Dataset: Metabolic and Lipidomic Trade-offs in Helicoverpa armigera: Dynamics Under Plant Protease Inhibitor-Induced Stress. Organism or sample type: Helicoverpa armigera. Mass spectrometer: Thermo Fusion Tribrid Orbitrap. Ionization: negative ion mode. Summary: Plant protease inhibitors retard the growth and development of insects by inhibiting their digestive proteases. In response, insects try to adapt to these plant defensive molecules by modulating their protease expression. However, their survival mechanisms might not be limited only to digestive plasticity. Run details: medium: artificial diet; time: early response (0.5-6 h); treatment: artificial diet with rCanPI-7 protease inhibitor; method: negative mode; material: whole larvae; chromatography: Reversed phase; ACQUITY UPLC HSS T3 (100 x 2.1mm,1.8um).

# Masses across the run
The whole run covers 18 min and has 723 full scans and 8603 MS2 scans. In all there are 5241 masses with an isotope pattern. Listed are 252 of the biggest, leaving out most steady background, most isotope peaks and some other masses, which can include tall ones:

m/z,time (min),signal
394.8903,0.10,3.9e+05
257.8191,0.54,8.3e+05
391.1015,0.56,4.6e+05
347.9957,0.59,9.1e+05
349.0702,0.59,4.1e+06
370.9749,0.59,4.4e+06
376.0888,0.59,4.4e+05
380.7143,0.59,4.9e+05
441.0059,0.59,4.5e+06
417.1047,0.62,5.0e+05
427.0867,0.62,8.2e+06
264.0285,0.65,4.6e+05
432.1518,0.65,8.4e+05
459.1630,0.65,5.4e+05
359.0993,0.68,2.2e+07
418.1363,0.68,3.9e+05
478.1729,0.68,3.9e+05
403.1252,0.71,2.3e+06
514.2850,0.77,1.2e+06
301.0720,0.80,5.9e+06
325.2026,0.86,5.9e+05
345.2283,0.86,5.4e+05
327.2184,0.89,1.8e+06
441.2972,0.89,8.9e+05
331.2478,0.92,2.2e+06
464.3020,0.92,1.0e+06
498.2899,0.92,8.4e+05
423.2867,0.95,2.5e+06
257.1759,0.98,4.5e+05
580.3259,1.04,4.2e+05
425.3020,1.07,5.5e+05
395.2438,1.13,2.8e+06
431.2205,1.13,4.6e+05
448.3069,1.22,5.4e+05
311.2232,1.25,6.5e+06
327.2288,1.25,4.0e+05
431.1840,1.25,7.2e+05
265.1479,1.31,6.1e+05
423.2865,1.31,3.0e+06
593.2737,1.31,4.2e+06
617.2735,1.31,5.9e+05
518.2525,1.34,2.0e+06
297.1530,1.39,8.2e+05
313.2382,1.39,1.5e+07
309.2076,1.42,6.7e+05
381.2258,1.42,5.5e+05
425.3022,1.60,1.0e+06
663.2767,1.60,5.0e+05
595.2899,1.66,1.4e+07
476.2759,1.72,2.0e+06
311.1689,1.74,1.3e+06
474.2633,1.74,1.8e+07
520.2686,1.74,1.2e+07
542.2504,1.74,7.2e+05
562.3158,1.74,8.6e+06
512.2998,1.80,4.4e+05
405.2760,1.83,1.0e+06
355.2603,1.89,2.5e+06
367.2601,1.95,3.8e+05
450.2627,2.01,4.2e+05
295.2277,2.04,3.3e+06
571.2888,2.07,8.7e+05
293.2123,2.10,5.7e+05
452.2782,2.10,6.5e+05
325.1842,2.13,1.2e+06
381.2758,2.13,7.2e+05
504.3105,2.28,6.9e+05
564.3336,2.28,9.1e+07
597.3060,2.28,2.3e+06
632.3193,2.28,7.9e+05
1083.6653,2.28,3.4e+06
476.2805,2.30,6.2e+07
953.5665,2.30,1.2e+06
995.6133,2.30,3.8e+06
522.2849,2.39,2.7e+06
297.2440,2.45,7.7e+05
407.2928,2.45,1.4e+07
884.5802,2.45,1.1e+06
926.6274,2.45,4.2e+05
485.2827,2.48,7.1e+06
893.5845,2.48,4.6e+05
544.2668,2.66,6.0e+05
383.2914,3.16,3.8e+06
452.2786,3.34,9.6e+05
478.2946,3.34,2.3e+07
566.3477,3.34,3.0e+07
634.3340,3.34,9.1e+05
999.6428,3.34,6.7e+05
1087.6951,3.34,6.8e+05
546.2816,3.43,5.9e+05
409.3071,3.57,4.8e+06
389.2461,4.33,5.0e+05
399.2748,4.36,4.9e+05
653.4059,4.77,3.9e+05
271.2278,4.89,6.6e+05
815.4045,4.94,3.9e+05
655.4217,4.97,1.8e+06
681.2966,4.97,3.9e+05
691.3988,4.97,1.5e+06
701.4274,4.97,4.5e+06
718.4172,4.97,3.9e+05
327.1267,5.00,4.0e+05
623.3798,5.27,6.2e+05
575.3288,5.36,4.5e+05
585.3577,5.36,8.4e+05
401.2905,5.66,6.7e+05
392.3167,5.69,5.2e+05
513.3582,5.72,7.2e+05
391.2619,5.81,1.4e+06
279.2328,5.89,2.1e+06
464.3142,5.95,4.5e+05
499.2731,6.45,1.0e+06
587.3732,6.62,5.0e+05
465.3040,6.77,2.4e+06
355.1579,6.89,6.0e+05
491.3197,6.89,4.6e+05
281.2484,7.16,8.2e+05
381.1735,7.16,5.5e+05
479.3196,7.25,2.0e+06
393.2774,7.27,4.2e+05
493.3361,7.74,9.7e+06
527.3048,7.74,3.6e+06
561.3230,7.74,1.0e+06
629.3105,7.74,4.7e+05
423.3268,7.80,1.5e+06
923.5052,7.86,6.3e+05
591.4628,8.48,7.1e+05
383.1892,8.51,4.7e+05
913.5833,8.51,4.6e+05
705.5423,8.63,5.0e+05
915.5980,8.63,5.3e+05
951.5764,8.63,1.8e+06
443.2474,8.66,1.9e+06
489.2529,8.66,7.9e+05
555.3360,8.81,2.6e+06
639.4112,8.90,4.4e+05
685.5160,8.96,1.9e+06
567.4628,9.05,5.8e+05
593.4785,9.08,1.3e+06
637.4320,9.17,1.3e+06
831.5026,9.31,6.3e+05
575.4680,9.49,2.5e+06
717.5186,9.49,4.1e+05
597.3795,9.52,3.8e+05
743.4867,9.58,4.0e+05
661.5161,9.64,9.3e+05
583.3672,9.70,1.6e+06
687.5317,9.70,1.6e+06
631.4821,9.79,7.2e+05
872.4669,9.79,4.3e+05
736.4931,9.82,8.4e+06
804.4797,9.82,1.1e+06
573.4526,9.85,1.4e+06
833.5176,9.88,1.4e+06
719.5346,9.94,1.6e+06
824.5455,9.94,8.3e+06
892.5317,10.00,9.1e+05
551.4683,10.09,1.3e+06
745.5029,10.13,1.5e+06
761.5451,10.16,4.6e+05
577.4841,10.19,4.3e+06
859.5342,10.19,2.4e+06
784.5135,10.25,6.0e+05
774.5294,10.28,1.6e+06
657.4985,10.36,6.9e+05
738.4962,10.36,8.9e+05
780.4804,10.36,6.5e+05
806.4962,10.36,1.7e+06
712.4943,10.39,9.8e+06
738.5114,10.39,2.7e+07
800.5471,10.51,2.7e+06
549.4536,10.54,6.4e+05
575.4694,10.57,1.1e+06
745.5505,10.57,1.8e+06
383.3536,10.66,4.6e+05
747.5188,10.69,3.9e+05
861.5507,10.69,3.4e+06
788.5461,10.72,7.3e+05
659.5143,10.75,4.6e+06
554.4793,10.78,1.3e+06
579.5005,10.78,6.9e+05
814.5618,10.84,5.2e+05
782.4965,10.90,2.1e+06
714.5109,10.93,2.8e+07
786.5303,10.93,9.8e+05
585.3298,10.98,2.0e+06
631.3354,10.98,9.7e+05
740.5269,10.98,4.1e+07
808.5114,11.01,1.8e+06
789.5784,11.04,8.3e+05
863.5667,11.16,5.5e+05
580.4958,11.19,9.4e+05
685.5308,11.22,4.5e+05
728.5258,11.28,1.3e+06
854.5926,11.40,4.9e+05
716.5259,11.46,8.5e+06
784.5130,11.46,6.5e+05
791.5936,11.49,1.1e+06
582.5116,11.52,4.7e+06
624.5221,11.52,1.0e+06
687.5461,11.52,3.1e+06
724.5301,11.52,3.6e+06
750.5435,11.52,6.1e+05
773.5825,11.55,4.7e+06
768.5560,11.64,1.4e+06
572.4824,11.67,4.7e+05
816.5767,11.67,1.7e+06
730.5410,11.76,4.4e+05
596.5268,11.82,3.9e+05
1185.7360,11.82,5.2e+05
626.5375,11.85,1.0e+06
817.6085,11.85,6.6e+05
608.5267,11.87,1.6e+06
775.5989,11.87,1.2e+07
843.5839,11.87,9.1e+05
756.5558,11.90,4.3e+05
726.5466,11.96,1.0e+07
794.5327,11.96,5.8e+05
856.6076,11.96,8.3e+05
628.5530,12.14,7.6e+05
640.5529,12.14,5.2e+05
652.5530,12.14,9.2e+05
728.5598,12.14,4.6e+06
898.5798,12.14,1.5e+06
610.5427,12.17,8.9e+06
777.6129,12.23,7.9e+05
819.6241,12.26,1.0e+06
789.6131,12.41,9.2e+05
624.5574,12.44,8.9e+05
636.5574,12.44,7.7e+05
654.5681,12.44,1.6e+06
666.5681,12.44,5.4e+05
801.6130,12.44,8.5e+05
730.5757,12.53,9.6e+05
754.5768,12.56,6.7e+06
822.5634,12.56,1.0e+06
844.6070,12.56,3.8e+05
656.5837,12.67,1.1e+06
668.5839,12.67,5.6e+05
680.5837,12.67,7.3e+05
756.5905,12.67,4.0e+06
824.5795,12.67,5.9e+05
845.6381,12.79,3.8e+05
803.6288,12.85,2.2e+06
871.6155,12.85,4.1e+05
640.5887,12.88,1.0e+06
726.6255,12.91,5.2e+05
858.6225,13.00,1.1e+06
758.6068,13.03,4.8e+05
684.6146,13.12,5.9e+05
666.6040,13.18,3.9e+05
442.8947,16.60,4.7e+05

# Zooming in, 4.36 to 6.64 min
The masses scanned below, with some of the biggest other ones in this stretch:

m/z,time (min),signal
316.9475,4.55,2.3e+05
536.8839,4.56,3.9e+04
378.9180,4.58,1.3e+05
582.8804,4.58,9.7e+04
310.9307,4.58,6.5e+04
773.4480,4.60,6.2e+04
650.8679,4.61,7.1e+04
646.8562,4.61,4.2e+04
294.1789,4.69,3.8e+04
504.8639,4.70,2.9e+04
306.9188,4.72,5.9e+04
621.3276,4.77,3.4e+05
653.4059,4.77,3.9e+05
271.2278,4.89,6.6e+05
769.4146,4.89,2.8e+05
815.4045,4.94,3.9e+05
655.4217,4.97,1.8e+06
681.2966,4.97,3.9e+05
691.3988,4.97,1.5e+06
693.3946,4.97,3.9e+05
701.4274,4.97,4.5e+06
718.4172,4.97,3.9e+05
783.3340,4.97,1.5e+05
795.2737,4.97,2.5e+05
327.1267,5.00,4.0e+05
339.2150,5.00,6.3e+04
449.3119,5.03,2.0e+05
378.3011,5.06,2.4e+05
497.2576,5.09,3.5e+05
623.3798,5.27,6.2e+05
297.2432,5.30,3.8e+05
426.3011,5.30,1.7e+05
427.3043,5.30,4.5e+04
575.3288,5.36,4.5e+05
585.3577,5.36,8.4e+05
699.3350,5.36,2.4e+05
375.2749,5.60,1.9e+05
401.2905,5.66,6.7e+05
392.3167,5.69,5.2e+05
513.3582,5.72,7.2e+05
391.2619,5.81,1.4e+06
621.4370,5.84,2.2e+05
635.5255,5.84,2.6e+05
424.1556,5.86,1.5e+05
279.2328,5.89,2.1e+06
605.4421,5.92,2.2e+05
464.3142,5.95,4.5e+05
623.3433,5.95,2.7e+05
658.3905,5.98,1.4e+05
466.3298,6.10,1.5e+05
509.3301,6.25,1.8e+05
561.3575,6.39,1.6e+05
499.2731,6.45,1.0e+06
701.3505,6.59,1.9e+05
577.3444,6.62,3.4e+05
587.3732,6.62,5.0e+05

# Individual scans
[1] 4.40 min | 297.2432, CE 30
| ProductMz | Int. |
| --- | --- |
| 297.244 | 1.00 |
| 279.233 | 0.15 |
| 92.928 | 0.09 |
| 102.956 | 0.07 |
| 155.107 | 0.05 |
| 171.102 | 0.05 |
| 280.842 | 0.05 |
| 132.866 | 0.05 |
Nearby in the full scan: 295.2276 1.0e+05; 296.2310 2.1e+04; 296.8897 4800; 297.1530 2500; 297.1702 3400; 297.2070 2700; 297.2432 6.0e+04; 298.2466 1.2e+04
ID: Tentative composition C18H33O3-. (p = 0.57).
Peak assignments: 155.107: C9H15O2- | 171.102: C9H15O3- | 279.233: C18H31O2- (loss of H2O) | 297.244: precursor

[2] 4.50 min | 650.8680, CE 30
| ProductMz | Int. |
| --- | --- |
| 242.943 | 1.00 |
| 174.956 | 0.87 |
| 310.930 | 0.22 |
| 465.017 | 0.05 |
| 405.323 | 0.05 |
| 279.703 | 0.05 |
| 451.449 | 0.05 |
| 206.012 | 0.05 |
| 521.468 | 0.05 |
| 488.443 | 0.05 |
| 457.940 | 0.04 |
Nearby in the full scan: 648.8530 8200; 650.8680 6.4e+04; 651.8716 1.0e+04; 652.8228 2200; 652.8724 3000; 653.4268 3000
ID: Likely inorganic or metal-containing ion. A better scan would help confirm this. (p = 0.78)

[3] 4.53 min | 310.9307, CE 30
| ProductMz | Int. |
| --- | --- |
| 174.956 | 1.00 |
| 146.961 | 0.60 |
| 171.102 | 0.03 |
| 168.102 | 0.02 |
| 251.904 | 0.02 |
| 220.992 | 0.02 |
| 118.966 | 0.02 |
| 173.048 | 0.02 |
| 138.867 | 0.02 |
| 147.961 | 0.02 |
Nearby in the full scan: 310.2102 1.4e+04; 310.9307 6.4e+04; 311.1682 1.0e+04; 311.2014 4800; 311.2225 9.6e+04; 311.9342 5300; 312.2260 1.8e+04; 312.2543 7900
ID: Likely inorganic or metal-containing ion. (p = 0.80) The spectrum may be mixed.

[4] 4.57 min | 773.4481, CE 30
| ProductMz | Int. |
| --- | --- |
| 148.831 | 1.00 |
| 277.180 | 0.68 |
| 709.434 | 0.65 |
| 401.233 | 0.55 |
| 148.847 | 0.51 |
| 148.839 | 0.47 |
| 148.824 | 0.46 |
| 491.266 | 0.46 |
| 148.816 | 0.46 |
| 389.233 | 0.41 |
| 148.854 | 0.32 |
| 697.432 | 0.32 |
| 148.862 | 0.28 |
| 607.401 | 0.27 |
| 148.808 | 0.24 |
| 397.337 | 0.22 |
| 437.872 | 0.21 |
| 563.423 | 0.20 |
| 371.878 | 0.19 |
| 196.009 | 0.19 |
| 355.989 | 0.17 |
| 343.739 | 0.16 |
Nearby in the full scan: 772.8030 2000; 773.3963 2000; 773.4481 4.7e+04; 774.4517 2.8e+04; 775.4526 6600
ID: Tentative composition C43H65O12-. Much of the strong signal is not assigned to this ion.

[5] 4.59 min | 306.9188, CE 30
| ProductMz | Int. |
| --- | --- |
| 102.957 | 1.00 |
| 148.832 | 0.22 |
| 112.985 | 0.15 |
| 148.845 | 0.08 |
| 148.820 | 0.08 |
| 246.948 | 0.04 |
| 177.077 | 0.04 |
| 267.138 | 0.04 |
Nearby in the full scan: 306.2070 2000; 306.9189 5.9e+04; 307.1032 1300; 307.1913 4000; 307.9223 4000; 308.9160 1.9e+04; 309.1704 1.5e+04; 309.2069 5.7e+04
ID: Likely inorganic or metal-containing ion. (p = 0.80)

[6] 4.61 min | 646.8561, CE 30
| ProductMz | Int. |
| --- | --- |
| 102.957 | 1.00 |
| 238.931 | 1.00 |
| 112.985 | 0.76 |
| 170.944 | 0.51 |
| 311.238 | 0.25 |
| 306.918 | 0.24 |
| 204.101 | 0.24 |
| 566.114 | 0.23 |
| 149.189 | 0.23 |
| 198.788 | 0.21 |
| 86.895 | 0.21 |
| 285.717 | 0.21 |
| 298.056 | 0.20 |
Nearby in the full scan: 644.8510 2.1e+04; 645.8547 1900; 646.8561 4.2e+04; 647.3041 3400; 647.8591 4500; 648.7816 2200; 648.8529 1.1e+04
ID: Likely inorganic or metal-containing ion. (p = 0.80)

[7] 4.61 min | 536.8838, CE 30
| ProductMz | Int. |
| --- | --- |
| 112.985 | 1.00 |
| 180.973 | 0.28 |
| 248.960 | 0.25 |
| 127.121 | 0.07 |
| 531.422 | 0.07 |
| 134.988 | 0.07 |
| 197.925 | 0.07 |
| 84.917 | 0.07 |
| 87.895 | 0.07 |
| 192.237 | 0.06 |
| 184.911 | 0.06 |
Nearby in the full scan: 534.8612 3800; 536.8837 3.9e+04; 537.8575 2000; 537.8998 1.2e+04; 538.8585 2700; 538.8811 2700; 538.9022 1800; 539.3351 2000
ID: Likely inorganic or metal-containing ion. (p = 0.80)

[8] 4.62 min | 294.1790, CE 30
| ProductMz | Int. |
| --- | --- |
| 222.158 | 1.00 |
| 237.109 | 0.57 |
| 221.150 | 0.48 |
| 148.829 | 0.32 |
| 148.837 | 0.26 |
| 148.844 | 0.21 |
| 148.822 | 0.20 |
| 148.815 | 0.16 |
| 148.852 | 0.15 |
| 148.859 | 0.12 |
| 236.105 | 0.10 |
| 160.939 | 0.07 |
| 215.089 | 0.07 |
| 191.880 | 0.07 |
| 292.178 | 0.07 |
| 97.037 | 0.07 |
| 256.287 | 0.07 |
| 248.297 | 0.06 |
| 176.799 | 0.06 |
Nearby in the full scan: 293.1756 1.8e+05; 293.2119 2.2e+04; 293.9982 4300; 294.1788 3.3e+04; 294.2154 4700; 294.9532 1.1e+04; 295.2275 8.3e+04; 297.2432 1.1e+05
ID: Composition C17H25O4-; not identified further. The selected precursor is its M+1 isotope peak.

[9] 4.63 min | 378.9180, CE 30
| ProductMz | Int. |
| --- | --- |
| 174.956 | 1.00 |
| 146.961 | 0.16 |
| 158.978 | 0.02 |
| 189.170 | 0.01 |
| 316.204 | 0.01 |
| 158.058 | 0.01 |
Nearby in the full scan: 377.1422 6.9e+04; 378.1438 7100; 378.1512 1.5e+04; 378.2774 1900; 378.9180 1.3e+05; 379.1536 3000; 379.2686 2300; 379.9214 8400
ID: Likely inorganic or metal-containing ion. A better scan would help confirm this. (p = 0.78)

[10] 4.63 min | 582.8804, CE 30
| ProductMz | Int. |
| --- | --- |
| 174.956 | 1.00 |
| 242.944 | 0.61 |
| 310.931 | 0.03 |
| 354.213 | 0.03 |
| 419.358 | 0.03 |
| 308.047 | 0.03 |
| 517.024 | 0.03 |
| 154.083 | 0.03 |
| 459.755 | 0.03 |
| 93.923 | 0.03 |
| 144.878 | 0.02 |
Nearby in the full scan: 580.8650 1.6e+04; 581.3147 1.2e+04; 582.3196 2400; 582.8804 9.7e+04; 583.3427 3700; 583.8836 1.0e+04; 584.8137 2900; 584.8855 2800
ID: Likely inorganic or metal-containing ion. (p = 0.80)

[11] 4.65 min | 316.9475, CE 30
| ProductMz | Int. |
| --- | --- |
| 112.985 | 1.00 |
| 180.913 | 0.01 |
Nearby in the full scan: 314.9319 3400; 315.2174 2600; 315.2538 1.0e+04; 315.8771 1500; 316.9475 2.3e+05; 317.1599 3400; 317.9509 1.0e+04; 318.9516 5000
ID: Likely inorganic or metal-containing ion. A better scan would help confirm this. (p = 0.78)

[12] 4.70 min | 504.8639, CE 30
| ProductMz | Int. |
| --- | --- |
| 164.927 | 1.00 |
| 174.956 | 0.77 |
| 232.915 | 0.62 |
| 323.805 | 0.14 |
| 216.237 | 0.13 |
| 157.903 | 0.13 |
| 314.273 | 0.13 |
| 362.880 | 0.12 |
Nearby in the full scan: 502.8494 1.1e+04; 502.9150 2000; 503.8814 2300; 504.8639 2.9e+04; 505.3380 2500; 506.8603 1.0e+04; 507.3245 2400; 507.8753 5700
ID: Likely inorganic or metal-containing ion. A better scan would help confirm this. (p = 0.78)

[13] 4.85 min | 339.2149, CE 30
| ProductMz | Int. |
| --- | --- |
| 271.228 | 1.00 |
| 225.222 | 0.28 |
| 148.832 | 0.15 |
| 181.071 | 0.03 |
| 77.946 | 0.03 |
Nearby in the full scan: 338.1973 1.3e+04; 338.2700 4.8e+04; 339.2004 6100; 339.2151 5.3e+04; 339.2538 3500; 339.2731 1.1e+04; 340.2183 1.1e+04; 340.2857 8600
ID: Tentative composition C17H32NaO5-. This ion alone may not settle the call. (p = 0.83).
Peak assignments: 225.222: C15H29O- | 271.228: C16H31O3- (loss of CHNaO2)

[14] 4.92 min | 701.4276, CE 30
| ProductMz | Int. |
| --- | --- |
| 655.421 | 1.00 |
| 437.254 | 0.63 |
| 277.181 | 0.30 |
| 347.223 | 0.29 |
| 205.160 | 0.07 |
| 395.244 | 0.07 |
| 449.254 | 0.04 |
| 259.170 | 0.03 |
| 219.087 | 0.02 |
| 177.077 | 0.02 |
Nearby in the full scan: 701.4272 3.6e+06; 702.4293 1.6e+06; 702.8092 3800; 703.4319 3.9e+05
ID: Composition C40H61O10-; not identified further. (p = 0.98).
Peak assignments: 205.160: C14H21O- | 277.181: C17H25O3- | 347.223: C21H31O4- | 395.244: C22H35O6- | 437.254: C24H37O7- | 655.421: C39H59O8- (loss of CH2O2)

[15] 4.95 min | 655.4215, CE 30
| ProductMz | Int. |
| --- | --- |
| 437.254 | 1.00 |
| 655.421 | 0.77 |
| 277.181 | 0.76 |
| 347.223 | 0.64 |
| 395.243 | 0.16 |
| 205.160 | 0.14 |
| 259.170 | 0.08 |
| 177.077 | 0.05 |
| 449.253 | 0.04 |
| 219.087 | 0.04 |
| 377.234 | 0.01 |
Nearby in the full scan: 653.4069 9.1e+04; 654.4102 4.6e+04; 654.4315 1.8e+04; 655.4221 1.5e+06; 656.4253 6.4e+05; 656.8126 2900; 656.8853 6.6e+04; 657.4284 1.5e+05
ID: Appears at about the same time as scan 14, and together they fit one molecule, C39H60O8, as [M+HCOO]- there and [M-H]- here. So this ion is probably C39H59O8-.
Peak assignments: 177.077: C7H13O5- | 205.160: C14H21O- | 219.087: C9H15O6- | 259.170: C17H23O2- | 277.181: C17H25O3- | 347.223: C21H31O4- | 395.243: C22H35O6- | 437.254: C24H37O7- | 449.253: C25H37O7- | 655.421: precursor

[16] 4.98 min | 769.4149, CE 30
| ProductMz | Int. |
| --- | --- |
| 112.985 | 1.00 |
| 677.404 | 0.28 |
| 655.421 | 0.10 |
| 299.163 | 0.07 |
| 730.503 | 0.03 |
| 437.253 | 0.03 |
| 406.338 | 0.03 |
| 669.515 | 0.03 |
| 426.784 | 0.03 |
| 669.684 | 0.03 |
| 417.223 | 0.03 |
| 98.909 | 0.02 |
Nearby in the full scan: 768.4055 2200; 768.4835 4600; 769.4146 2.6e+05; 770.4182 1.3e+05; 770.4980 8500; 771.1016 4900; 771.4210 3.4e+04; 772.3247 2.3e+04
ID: Comes out with scan 14, and the two masses fit one molecule, C39H60O8, as [M+HCOO]- there and [M+HCOO+HCOONa]- here. From this scan alone: Composition C41H60F3O10-; not identified further. (p = 0.97). Likely class: Benzene and substituted derivatives. This ion alone may not settle the call.
Peak assignments: 112.985: C2F3O2-

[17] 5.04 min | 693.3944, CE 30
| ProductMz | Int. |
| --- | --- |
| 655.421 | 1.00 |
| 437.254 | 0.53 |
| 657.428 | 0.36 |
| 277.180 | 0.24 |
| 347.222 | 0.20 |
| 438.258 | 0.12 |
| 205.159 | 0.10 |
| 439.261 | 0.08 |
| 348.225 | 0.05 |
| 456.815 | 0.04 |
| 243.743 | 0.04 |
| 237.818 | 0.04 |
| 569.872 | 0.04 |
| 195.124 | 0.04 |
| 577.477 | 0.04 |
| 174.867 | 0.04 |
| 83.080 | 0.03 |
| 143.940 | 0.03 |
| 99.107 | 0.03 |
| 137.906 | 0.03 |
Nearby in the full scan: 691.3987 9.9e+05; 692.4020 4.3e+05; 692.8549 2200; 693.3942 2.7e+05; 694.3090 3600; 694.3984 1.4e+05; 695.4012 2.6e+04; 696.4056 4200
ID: Tentative composition C39H60ClO8-. The selected precursor is its M+2 isotope peak. (p = 0.55)

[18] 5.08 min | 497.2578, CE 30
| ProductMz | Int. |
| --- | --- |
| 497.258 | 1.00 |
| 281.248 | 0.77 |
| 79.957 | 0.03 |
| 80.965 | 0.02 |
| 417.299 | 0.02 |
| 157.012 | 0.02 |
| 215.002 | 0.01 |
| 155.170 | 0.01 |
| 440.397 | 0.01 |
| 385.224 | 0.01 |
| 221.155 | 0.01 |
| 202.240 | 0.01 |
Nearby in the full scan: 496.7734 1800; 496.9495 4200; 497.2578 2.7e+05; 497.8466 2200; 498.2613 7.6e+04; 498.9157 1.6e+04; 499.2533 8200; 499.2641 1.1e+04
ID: Ion C26H41O7S-, likely [M-H]- of C26H42O7S; structure open. (p = 0.88).
Peak assignments: 281.248: C18H33O2- | 497.258: precursor

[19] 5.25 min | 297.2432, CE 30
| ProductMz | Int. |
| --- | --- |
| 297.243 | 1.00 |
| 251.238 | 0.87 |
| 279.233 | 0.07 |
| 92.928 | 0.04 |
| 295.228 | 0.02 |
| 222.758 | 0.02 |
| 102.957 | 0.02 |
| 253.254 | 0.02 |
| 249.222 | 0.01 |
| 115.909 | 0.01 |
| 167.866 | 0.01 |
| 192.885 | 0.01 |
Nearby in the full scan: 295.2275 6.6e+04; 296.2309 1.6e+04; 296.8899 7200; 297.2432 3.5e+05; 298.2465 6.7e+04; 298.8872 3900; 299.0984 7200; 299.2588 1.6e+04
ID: Composition C18H33O3-; not identified further. Possibly formed in the source. (p = 1.00).
Peak assignments: 251.238: C17H31O- (loss of CH2O2) | 279.233: C18H31O2- (loss of H2O) | 297.243: precursor

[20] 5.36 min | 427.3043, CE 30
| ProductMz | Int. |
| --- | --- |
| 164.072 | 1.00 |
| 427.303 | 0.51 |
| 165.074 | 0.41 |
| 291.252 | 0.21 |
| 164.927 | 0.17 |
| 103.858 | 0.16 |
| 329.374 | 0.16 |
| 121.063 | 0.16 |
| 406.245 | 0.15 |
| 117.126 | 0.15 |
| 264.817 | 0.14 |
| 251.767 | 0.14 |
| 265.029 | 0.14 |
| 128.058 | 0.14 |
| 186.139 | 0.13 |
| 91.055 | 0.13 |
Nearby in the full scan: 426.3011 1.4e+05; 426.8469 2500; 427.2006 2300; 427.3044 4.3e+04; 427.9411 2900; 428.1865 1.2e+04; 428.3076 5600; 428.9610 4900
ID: Composition C27H40NO3-; not identified further. The selected precursor is its M+1 isotope peak.

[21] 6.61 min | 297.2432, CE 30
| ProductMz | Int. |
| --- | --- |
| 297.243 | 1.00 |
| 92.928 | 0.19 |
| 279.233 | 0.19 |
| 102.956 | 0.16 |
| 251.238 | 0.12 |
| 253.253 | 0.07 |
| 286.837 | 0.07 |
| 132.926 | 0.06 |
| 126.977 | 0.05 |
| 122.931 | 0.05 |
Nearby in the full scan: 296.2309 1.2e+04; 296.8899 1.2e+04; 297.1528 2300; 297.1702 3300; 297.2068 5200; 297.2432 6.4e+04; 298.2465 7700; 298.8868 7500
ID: Tentative composition C18H33O3-.

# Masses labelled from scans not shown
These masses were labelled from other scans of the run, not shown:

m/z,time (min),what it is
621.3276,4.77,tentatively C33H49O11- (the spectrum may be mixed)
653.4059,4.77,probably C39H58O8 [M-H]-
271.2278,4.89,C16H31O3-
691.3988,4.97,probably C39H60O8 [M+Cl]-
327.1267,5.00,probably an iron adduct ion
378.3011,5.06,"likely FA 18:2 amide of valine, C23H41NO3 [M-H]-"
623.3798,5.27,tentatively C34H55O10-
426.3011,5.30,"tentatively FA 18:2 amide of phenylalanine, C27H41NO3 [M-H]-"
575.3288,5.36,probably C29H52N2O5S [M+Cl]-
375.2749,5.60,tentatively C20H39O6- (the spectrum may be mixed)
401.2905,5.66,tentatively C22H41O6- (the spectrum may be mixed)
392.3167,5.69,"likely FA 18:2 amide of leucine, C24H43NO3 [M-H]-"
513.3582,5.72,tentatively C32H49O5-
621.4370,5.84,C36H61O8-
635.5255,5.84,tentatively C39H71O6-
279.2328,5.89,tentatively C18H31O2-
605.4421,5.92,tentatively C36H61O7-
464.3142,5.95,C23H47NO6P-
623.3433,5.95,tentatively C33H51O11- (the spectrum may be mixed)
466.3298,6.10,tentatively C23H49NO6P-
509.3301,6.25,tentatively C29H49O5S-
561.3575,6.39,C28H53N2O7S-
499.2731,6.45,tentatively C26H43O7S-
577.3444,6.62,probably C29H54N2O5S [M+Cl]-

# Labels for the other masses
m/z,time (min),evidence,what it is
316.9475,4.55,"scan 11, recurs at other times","probably an inorganic or metal-containing ion (perhaps background, or a peak's tail)"
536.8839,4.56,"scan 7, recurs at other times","probably an inorganic or metal-containing ion (perhaps background, or a peak's tail)"
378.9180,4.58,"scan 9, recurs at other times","probably an inorganic or metal-containing ion (perhaps background, or a peak's tail)"
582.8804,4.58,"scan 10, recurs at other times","probably an inorganic or metal-containing ion (perhaps background, or a peak's tail)"
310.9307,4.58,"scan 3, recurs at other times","probably an inorganic or metal-containing ion (perhaps background, or a peak's tail)"
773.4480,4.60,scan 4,tentatively C43H65O12- (the spectrum may be mixed)
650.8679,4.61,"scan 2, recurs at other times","probably an inorganic or metal-containing ion (perhaps background, or a peak's tail)"
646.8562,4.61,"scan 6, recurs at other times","probably an inorganic or metal-containing ion (perhaps background, or a peak's tail)"
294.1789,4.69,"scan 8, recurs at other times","perhaps an isotope peak of C17H25O4- (perhaps background, or a peak's tail)"
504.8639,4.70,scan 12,probably an inorganic or metal-containing ion
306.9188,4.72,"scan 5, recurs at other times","probably an inorganic or metal-containing ion (perhaps background, or a peak's tail)"
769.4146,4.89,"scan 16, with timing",probably [M+CF3COO]- of the molecule that gives 691.3988 (C39H60O8)
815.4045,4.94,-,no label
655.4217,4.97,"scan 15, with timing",probably [M-H]- of the molecule that gives 691.3988 (C39H60O8)
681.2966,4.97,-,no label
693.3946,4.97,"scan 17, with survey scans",probably an isotope peak of 691.3988
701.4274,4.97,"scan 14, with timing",probably [M+HCOO]- of the molecule that gives 691.3988 (C39H60O8)
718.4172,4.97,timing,probably [M+NO3]- of the molecule that gives 691.3988 (C39H60O8)
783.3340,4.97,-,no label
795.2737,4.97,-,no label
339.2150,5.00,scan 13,tentatively C17H32NaO5-
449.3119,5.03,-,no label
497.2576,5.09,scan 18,probably C26H42O7S [M-H]-
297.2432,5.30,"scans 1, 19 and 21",tentatively C18H33O3-
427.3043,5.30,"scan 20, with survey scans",probably an isotope peak of 426.3011
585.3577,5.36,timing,probably [M+HCOO]- of the molecule that gives 575.3288 (C29H52N2O5S)
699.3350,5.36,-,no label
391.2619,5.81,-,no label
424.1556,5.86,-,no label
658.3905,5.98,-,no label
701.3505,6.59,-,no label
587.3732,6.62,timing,probably [M+HCOO]- of the molecule that gives 577.3444 (C29H54N2O5S)

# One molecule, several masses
- At 4.97 min, 5 masses probably come from one molecule, C39H60O8: 691.3988 [M+Cl]-, 655.4217 [M-H]-, 701.4274 [M+HCOO]-, 718.4172 [M+NO3]- and 769.4146 [M+CF3COO]-.
- At 5.36 min, 2 masses probably come from one molecule, C29H52N2O5S: 575.3288 [M+Cl]- and 585.3577 [M+HCOO]-.
- At 6.62 min, 2 masses probably come from one molecule, C29H54N2O5S: 577.3444 [M+Cl]- and 587.3732 [M+HCOO]-.